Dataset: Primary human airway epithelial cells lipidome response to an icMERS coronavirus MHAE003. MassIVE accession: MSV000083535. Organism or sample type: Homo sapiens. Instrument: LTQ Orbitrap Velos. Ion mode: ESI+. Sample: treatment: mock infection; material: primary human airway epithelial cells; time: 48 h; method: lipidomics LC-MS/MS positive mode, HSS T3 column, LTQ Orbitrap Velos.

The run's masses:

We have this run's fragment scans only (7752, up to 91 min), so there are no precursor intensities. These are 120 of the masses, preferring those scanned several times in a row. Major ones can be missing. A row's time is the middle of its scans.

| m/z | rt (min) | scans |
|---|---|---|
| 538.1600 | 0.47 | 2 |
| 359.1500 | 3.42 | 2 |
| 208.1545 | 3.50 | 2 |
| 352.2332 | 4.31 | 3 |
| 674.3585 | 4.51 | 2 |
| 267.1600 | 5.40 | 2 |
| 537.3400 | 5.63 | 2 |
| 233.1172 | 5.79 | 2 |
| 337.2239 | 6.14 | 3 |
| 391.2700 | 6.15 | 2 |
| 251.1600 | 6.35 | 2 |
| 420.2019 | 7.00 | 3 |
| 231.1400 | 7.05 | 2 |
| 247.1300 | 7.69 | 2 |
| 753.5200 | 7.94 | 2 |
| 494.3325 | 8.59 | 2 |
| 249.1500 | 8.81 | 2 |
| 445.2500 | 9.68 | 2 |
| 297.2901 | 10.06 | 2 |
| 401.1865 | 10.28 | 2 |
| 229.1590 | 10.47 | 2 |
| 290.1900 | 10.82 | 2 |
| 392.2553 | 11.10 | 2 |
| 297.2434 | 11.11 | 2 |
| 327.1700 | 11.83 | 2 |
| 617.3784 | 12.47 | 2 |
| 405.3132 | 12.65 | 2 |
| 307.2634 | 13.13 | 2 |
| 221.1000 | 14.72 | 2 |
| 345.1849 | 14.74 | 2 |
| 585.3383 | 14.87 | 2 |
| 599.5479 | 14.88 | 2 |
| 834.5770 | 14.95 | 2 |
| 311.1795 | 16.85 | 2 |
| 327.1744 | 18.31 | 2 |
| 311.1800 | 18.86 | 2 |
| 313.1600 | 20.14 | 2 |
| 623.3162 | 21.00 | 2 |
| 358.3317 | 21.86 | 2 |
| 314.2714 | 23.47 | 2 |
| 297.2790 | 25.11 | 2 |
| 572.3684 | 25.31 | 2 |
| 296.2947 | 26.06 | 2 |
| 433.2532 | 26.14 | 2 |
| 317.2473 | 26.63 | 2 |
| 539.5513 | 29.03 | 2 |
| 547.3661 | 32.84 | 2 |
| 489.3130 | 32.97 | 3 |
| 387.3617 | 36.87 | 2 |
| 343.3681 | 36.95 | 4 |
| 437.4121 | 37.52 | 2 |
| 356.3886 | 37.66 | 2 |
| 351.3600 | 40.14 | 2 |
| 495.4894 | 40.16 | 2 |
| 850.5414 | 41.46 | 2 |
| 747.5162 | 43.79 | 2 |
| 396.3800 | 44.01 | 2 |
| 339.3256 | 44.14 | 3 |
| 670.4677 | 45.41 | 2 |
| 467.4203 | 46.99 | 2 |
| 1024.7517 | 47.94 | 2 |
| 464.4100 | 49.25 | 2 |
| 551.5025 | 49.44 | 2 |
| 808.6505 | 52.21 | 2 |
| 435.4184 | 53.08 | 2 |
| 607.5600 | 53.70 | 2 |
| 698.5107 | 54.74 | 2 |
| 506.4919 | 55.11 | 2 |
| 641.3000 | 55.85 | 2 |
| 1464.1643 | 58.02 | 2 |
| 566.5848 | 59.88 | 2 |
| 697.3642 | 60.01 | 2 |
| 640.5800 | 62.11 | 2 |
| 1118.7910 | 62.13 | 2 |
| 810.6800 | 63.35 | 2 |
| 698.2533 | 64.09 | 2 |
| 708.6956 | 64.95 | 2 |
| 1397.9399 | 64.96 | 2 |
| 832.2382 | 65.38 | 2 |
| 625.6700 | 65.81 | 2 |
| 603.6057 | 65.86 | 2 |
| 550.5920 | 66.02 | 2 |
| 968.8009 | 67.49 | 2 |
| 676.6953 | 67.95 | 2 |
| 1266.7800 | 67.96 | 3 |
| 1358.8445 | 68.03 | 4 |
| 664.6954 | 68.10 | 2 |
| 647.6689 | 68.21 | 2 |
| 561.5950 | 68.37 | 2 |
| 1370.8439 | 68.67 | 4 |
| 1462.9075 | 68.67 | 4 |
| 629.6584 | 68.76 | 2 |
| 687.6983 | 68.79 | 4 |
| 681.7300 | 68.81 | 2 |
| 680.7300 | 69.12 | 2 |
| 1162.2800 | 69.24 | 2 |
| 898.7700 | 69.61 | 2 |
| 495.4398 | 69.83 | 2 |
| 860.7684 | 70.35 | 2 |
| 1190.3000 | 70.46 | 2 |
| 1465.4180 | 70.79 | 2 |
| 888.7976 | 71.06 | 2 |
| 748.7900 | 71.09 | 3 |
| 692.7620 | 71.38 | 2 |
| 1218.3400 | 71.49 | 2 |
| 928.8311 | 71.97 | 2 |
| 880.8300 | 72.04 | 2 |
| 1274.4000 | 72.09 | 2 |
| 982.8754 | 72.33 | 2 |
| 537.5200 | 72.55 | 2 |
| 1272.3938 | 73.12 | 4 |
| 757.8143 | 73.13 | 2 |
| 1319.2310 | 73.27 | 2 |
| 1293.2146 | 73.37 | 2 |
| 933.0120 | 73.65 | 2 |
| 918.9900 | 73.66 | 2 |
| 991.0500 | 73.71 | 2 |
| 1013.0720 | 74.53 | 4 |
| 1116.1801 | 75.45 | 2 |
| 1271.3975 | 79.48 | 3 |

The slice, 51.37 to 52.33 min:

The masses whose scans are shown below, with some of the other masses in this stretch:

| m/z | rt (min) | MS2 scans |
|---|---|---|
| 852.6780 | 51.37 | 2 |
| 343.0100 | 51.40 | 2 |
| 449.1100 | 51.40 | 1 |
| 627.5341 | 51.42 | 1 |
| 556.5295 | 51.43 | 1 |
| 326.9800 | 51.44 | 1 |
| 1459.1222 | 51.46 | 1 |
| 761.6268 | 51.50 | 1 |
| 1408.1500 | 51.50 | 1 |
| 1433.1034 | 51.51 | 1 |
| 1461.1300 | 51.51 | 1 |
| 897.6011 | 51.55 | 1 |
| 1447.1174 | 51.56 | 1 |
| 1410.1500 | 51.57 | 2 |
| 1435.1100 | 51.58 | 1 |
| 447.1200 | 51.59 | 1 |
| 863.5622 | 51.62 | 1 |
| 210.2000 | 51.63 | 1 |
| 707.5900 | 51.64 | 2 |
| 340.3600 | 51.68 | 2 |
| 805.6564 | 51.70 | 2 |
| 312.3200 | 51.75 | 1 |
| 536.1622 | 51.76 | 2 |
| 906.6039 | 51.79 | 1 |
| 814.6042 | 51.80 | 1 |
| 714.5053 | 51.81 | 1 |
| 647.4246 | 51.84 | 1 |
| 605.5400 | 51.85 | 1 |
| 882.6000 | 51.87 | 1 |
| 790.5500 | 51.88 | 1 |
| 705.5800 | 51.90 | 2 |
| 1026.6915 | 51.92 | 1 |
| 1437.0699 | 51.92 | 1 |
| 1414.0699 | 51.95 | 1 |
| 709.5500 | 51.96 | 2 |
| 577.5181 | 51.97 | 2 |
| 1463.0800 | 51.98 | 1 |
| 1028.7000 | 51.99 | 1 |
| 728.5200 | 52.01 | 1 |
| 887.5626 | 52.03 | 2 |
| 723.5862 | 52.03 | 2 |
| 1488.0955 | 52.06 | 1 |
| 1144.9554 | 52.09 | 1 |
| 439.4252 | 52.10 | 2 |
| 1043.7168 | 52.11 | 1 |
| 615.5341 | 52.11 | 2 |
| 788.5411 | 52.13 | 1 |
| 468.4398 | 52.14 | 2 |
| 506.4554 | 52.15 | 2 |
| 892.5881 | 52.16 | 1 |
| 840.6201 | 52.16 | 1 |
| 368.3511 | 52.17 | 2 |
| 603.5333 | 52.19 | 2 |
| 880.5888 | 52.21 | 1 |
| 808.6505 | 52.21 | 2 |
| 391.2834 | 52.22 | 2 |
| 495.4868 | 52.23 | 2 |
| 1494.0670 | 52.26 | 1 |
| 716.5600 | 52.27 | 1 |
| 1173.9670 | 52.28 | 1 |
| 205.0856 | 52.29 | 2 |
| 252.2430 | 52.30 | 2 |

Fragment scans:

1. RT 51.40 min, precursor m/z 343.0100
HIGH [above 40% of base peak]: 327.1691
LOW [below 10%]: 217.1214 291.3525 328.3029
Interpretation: Reads as inorganic or metal-containing ion. A better scan would help confirm this. (p = 0.78)

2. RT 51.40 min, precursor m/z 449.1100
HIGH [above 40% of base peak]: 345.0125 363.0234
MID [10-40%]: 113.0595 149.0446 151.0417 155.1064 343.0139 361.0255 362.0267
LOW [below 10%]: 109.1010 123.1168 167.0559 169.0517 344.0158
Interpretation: By mass alone: 123.1168 C9H15+, 109.1010 C8H13+. Formula: undetermined. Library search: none.

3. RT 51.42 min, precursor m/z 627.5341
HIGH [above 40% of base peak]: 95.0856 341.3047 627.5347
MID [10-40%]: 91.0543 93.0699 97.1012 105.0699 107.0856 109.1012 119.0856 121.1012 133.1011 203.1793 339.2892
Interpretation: Best ion formula, uncertain: C41H71O4+.
Peaks: 91.0543 = C7H7+; 93.0699 = C7H9+; 95.0856 = C7H11+; 97.1012 = C7H13+; 105.0699 = C8H9+; 107.0856 = C8H11+; 109.1012 = C8H13+; 119.0856 = C9H11+; 121.1012 = C9H13+; 133.1011 = C10H13+; 203.1793 = C15H23+; 339.2892 = C21H39O3+; 341.3047 = C21H41O3+; 627.5347 = C41H71O4+ (precursor)

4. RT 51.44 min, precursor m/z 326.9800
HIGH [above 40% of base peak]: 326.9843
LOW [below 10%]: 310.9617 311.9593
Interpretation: Reads as inorganic or metal-containing ion. A better scan would help confirm this. (p = 0.77)

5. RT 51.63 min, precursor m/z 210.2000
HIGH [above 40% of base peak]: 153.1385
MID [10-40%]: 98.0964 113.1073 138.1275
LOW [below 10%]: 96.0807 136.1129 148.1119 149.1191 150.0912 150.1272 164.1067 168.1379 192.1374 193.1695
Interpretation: Formula: undetermined. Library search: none.

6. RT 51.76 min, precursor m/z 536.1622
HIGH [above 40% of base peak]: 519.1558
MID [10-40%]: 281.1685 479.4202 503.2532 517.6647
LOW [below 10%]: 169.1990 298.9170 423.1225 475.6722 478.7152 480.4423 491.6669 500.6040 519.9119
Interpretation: Reads as siloxane background ion. A better scan would help confirm this. (p = 0.93)

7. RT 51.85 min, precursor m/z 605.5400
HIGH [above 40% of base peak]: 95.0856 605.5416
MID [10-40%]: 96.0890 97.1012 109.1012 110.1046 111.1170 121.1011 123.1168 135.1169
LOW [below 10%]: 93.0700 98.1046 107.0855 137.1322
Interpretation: By mass alone: 137.1322 C10H17+, 135.1169 C10H15+, 123.1168 C9H15+, 121.1011 C9H13+, 111.1170 C8H15+, 109.1012 C8H13+, 107.0855 C8H11+, 97.1012 C7H13+, 95.0856 C7H11+, 93.0700 C7H9+. Formula: undetermined. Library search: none.

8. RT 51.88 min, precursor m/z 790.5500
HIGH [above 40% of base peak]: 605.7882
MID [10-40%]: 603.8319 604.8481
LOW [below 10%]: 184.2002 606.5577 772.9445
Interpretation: Best ion formula, uncertain: C42H79NO10P+. What was isolated is the M+2 isotope of that ion.

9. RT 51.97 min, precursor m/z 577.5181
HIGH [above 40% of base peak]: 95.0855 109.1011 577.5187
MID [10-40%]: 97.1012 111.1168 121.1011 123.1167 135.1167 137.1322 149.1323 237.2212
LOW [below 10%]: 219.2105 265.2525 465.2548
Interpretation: The ion is C37H69O4+. (p = 1.00). Class: Glycerolipids.
Peaks: 95.0855 = C7H11+; 97.1012 = C7H13+; 109.1011 = C8H13+; 111.1168 = C8H15+; 121.1011 = C9H13+; 123.1167 = C9H15+; 135.1167 = C10H15+; 137.1322 = C10H17+; 149.1323 = C11H17+; 219.2105 = C16H27+; 237.2212 = C16H29O+; 265.2525 = C18H33O+; 577.5187 = C37H69O4+ (precursor)

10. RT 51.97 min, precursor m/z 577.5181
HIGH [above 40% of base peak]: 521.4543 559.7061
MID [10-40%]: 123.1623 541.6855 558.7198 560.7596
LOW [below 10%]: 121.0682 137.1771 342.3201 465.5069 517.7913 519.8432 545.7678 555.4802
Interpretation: The ion is C37H69O4+. A better scan would help confirm this.

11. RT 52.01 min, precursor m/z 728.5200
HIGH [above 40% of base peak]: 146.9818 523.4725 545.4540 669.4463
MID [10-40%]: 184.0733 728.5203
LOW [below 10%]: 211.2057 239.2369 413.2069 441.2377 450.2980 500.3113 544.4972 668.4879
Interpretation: C38H76NNaO8P+; most likely C38H76NO8P as [M+Na]+. No structure assigned. (p = 0.90). Class: Glycerophospholipids.
Peaks: 146.9818 = C2H5NaO4P+; 669.4463 = C35H67NaO8P+ (C3H9N lost); 728.5203 = C38H76NNaO8P+ (precursor)

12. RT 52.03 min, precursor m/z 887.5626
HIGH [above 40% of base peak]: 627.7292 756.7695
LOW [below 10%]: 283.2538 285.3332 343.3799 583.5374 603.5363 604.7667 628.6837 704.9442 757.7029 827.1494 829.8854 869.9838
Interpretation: Best ion formula, uncertain: C47H84O13P+. A better scan would help confirm this. Some main peaks are unassigned, so the spectrum may be mixed.

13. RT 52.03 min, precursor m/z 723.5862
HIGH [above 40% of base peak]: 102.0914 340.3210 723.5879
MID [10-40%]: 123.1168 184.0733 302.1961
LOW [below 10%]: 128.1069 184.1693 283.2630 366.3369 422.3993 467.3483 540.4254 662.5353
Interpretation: C42H79N2O7+; most likely C42H78N2O7 as [M+H]+. No structure assigned. (p = 0.75).
Chance of each structure for C42H78N2O7 [M+H]+: CCCCCCCCCCCCCCCC(=O)OCCN1C(C)(C)CC(OC(=O)CCC(=O)OC2CC(C)(C)N(CCO)C(C)(C)C2)CC1(C)C (in silico), p=0.19; other, p=0.81
Peaks: 102.0914 = C5H12NO+; 123.1168 = C9H15+; 128.1069 = C7H14NO+; 184.1693 = C11H22NO+; 283.2630 = C18H35O2+; 302.1961 = C15H28NO5+; 340.3210 = C21H42NO2+; 366.3369 = C23H44NO2+; 540.4254 = C31H58NO6+ (C11H21NO lost); 723.5879 = C42H79N2O7+ (precursor)

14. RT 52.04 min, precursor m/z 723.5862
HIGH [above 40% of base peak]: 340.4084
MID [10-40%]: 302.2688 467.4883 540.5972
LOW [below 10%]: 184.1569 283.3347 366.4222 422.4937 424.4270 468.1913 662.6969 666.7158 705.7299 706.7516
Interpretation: Best ion formula, uncertain: C42H79N2O7+. A better scan would help confirm this. Some main peaks are unassigned, so the spectrum may be mixed.

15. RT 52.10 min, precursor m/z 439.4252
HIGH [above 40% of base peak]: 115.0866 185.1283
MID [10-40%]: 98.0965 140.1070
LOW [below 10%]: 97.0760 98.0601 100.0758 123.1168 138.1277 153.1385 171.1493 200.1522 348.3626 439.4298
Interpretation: Tentative formulas, best first: C27H55N2O2+ 0.72. If right, neutral C27H54N2O2, [M+H]+. If C27H55N2O2+: fragments: 185.1283 C9H17N2O2+, 153.1385 C9H17N2+, 140.1070 C8H14NO+, 138.1277 C9H16N+, 115.0866 C5H11N2O+, 98.0965 C6H12N+. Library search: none.

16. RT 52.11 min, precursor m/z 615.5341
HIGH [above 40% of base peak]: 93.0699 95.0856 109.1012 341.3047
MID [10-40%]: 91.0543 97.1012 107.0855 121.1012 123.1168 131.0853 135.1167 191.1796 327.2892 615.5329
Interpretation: Best ion formula, uncertain: C40H71O4+. (p = 0.87). Class: Glycerolipids.
Peaks: 91.0543 = C7H7+; 93.0699 = C7H9+; 95.0856 = C7H11+; 97.1012 = C7H13+; 107.0855 = C8H11+; 109.1012 = C8H13+; 121.1012 = C9H13+; 123.1168 = C9H15+; 131.0853 = C10H11+; 135.1167 = C10H15+; 191.1796 = C14H23+; 327.2892 = C20H39O3+; 341.3047 = C21H41O3+; 615.5329 = C40H71O4+ (precursor)

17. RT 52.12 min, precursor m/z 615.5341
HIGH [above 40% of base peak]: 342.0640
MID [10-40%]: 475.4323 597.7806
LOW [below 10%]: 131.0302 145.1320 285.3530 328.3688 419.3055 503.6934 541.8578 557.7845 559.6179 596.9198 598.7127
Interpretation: Best ion formula, uncertain: C40H71O4+. A better scan would help confirm this. Some main peaks are unassigned, so the spectrum may be mixed.

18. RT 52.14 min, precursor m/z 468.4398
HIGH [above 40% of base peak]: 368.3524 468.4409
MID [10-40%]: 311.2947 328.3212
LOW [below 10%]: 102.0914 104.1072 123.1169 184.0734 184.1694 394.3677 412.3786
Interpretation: [M+H]+ of C29H57NO3; probably CCCCCCCCCCCCCCCCCC(=O)OCCN1C(C)(C)CC(O)CC1(C)C or a near isomer. (p = 0.74). Class: Fatty Acyls.
Peaks: 311.2947 = C20H39O2+ (C9H19NO lost); 328.3212 = C20H42NO2+ (C9H16O lost); 368.3524 = C23H46NO2+ (C6H12O lost); 412.3786 = C25H50NO3+ (C4H8 lost); 468.4409 = C29H58NO3+ (precursor)

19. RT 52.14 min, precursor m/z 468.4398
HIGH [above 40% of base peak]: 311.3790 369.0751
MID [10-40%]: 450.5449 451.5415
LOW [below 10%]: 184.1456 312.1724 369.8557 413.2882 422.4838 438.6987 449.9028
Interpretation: The ion is C29H58NO3+. A better scan would help confirm this. Some main peaks are unassigned, so the spectrum may be mixed.

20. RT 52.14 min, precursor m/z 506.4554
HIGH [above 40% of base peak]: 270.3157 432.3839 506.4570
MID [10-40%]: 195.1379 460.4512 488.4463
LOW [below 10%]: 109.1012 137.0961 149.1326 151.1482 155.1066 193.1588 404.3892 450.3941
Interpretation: C32H60NO3+; most likely C32H59NO3 as [M+H]+. No structure assigned. (p = 0.99).
Peaks: 109.1012 = C8H13+; 193.1588 = C13H21O+; 195.1379 = C12H19O2+; 270.3157 = C18H40N+; 404.3892 = C27H50NO+ (C5H10O2 lost); 432.3839 = C28H50NO2+ (C4H10O lost); 450.3941 = C28H52NO3+ (C4H8 lost); 460.4512 = C31H58NO+ (CH2O2 lost); 488.4463 = C32H58NO2+ (H2O lost); 506.4570 = C32H60NO3+ (precursor)

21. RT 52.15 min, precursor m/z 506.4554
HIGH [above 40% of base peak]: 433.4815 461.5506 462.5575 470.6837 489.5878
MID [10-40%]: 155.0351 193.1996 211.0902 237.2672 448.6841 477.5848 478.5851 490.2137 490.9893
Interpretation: The ion is C32H60NO3+. A better scan would help confirm this.

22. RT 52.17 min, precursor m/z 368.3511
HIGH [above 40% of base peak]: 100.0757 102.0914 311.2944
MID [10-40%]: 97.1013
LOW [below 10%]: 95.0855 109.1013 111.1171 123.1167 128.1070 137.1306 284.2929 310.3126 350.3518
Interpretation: C23H46NO2+; most likely C23H45NO2 as [M+H]+. No structure assigned. (p = 0.75).
Peaks: 95.0855 = C7H11+; 97.1013 = C7H13+; 100.0757 = C5H10NO+; 102.0914 = C5H12NO+; 111.1171 = C8H15+; 311.2944 = C20H39O2+ (C3H7N lost)

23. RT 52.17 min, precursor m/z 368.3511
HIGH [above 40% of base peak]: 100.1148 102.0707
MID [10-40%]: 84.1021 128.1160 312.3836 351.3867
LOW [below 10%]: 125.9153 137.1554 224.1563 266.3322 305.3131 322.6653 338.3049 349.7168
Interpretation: Best ion formula, uncertain: C23H46NO2+. Some main peaks are unassigned, so the spectrum may be mixed.

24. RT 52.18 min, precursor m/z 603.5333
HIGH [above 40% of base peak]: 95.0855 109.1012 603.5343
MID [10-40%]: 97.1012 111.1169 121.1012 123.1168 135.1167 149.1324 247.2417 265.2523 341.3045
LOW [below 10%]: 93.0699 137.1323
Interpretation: The ion is C39H71O4+. (p = 1.00). Class: Glycerolipids.
Peaks: 93.0699 = C7H9+; 95.0855 = C7H11+; 97.1012 = C7H13+; 109.1012 = C8H13+; 111.1169 = C8H15+; 121.1012 = C9H13+; 123.1168 = C9H15+; 135.1167 = C10H15+; 137.1323 = C10H17+; 149.1324 = C11H17+; 247.2417 = C18H31+; 265.2523 = C18H33O+; 341.3045 = C21H41O3+; 603.5343 = C39H71O4+ (precursor)

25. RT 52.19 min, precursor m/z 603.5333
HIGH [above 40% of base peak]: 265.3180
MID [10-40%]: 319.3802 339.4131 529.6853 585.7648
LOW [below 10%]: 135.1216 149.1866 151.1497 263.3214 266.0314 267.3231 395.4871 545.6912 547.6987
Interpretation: Best ion formula, uncertain: C39H71O4+. Some main peaks are unassigned, so the spectrum may be mixed.

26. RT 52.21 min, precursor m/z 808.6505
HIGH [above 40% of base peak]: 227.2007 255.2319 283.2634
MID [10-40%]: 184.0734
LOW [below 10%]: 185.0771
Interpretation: [M+NH4]+ of C44H86O11; probably CCCCCCCCCCCCCCCC(=O)OCCOCCOCCOCCOCCOCCOCCOCCOC(=O)CCCCCCCCCCC or a near isomer. (p = 0.79). Class: Glycerolipids.
Peaks: 227.2007 = C14H27O2+; 255.2319 = C16H31O2+; 283.2634 = C18H35O2+

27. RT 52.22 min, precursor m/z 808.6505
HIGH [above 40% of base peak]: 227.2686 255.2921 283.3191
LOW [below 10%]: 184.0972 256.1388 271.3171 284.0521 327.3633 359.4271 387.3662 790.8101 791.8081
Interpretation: The ion is C44H90NO11+. A better scan would help confirm this. Some main peaks are unassigned, so the spectrum may be mixed.

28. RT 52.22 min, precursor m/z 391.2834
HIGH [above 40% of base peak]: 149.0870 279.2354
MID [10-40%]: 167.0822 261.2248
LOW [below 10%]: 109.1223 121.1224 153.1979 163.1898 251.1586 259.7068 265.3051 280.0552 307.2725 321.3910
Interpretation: Best ion formula, uncertain: C24H39O4+. A better scan would help confirm this. Some main peaks are unassigned, so the spectrum may be mixed.

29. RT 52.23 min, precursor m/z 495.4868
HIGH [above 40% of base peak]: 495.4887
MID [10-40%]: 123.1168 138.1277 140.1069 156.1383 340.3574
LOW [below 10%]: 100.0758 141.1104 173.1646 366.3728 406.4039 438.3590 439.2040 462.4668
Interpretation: C31H63N2O2+; most likely C31H62N2O2 as [M+H]+. No structure assigned. (p = 0.92).
Chance of each structure for C31H62N2O2 [M+H]+: CCCCCCCCCCCCCCCCCCCCCC(=O)NC1CC(C)(C)N(O)C(C)(C)C1 (in silico), p=0.22; other, p=0.78
Peaks: 100.0758 = C5H10NO+; 123.1168 = C9H15+; 138.1277 = C9H16N+; 140.1069 = C8H14NO+; 156.1383 = C9H18NO+; 340.3574 = C22H46NO+ (C9H17NO lost); 366.3728 = C24H48NO+ (C7H15NO lost); 406.4039 = C27H52NO+ (C4H11NO lost); 495.4887 = C31H63N2O2+ (precursor)

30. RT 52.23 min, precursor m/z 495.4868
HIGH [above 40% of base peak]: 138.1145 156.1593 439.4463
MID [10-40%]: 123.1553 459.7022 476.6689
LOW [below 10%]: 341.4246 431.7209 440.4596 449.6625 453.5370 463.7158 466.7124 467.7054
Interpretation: The ion is C31H63N2O2+. A better scan would help confirm this. Some main peaks are unassigned, so the spectrum may be mixed.

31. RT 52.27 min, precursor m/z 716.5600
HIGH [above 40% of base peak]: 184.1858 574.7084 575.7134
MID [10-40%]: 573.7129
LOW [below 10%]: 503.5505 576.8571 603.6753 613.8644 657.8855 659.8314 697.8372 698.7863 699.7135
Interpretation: Best ion formula, uncertain: C40H79NO7P+. A better scan would help confirm this. Some main peaks are unassigned, so the spectrum may be mixed.

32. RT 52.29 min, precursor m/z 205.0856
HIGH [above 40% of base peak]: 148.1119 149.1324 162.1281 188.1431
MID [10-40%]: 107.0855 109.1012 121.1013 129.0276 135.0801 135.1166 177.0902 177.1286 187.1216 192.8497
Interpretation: Best ion formula, uncertain: C12H13O3+. The call may need more than this one scan.

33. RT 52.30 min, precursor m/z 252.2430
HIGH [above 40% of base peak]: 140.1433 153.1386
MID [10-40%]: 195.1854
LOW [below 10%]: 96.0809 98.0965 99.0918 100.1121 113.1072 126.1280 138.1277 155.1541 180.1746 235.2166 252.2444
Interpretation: C15H30N3+; most likely C15H29N3 as [M+H]+. No structure assigned. (p = 0.98).
Peaks: 98.0965 = C6H12N+ (C9H18N2 lost); 138.1277 = C9H16N+ (C6H14N2 lost); 140.1433 = C9H18N+ (C6H12N2 lost); 153.1386 = C9H17N2+ (C6H13N lost); 180.1746 = C12H22N+ (C3H8N2 lost); 195.1854 = C12H23N2+ (C3H7N lost); 252.2444 = C15H30N3+ (precursor)

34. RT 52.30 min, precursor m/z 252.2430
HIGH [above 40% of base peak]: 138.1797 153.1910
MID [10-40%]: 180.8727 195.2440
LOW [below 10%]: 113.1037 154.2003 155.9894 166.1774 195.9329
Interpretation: The ion is C15H30N3+. A better scan would help confirm this. Some main peaks are unassigned, so the spectrum may be mixed.

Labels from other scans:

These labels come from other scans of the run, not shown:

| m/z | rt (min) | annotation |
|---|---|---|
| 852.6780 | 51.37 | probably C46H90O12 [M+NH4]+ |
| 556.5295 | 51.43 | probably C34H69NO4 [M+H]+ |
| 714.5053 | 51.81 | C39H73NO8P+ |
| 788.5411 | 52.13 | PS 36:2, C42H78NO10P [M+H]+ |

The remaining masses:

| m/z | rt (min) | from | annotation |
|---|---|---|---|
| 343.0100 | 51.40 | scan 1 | probably an inorganic or metal-containing ion |
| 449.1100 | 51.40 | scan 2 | unknown |
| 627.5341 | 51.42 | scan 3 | tentatively C41H71O4+ |
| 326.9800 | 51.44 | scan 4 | probably an inorganic or metal-containing ion |
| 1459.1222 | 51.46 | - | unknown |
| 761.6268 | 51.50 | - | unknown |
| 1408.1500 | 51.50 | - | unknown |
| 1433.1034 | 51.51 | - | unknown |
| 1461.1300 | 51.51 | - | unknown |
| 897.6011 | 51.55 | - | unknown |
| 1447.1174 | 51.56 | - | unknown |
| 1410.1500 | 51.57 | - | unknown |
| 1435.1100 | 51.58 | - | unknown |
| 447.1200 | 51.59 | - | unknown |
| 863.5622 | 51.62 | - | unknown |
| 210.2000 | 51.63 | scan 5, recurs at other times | unknown (perhaps background, or a peak's tail) |
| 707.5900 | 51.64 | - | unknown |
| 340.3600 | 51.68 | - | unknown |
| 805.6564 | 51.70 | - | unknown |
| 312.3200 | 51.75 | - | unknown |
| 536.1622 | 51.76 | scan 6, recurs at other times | probably a siloxane background ion (perhaps background, or a peak's tail) |
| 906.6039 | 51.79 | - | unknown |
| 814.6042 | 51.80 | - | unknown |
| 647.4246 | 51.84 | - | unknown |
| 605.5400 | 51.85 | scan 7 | unknown |
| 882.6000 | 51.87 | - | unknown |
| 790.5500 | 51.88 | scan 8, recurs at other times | perhaps an isotope peak of C42H79NO10P+ (perhaps background, or a peak's tail) |
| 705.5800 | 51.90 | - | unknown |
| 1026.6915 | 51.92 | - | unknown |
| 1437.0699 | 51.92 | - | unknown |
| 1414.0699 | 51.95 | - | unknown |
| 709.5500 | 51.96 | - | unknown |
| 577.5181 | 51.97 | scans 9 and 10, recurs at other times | C37H69O4+ (perhaps background, or a peak's tail) |
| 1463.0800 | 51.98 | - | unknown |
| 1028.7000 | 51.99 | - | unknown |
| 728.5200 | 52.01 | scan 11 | probably C38H76NO8P [M+Na]+ |
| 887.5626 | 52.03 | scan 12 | tentatively C47H84O13P+ (the spectrum may be mixed) |
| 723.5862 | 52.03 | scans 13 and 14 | probably C42H78N2O7 [M+H]+ |
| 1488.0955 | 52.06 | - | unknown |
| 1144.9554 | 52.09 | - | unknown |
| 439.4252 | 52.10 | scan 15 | unknown |
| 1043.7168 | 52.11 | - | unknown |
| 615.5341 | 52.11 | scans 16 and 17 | tentatively C40H71O4+ |
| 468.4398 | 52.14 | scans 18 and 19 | likely CCCCCCCCCCCCCCCCCC(=O)OCCN1C(C)(C)CC(O)CC1(C)C or an isomer, C29H57NO3 [M+H]+, usually a lab contaminant |
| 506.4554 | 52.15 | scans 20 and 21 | probably C32H59NO3 [M+H]+ |
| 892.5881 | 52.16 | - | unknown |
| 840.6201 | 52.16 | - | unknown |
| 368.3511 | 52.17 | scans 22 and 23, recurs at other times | probably C23H45NO2 [M+H]+ (perhaps background, or a peak's tail) |
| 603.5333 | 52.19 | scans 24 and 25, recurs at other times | C39H71O4+ (perhaps background, or a peak's tail) |
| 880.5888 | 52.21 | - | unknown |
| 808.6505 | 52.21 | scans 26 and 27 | likely CCCCCCCCCCCCCCCC(=O)OCCOCCOCCOCCOCCOCCOCCOCCOC(=O)CCCCCCCCCCC or an isomer, C44H86O11 [M+NH4]+, usually a lab contaminant |
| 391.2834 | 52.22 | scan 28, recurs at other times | tentatively C24H39O4+ (the spectrum may be mixed) (perhaps background, or a peak's tail) |
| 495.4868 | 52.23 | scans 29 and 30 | probably C31H62N2O2 [M+H]+ |
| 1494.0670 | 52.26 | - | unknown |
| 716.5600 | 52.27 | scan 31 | tentatively C40H79NO7P+ (the spectrum may be mixed) |
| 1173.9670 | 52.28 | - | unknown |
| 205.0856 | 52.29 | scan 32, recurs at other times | tentatively C12H13O3+ (perhaps background, or a peak's tail) |
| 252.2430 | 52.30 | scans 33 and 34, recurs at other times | probably C15H29N3 [M+H]+ (perhaps background, or a peak's tail) |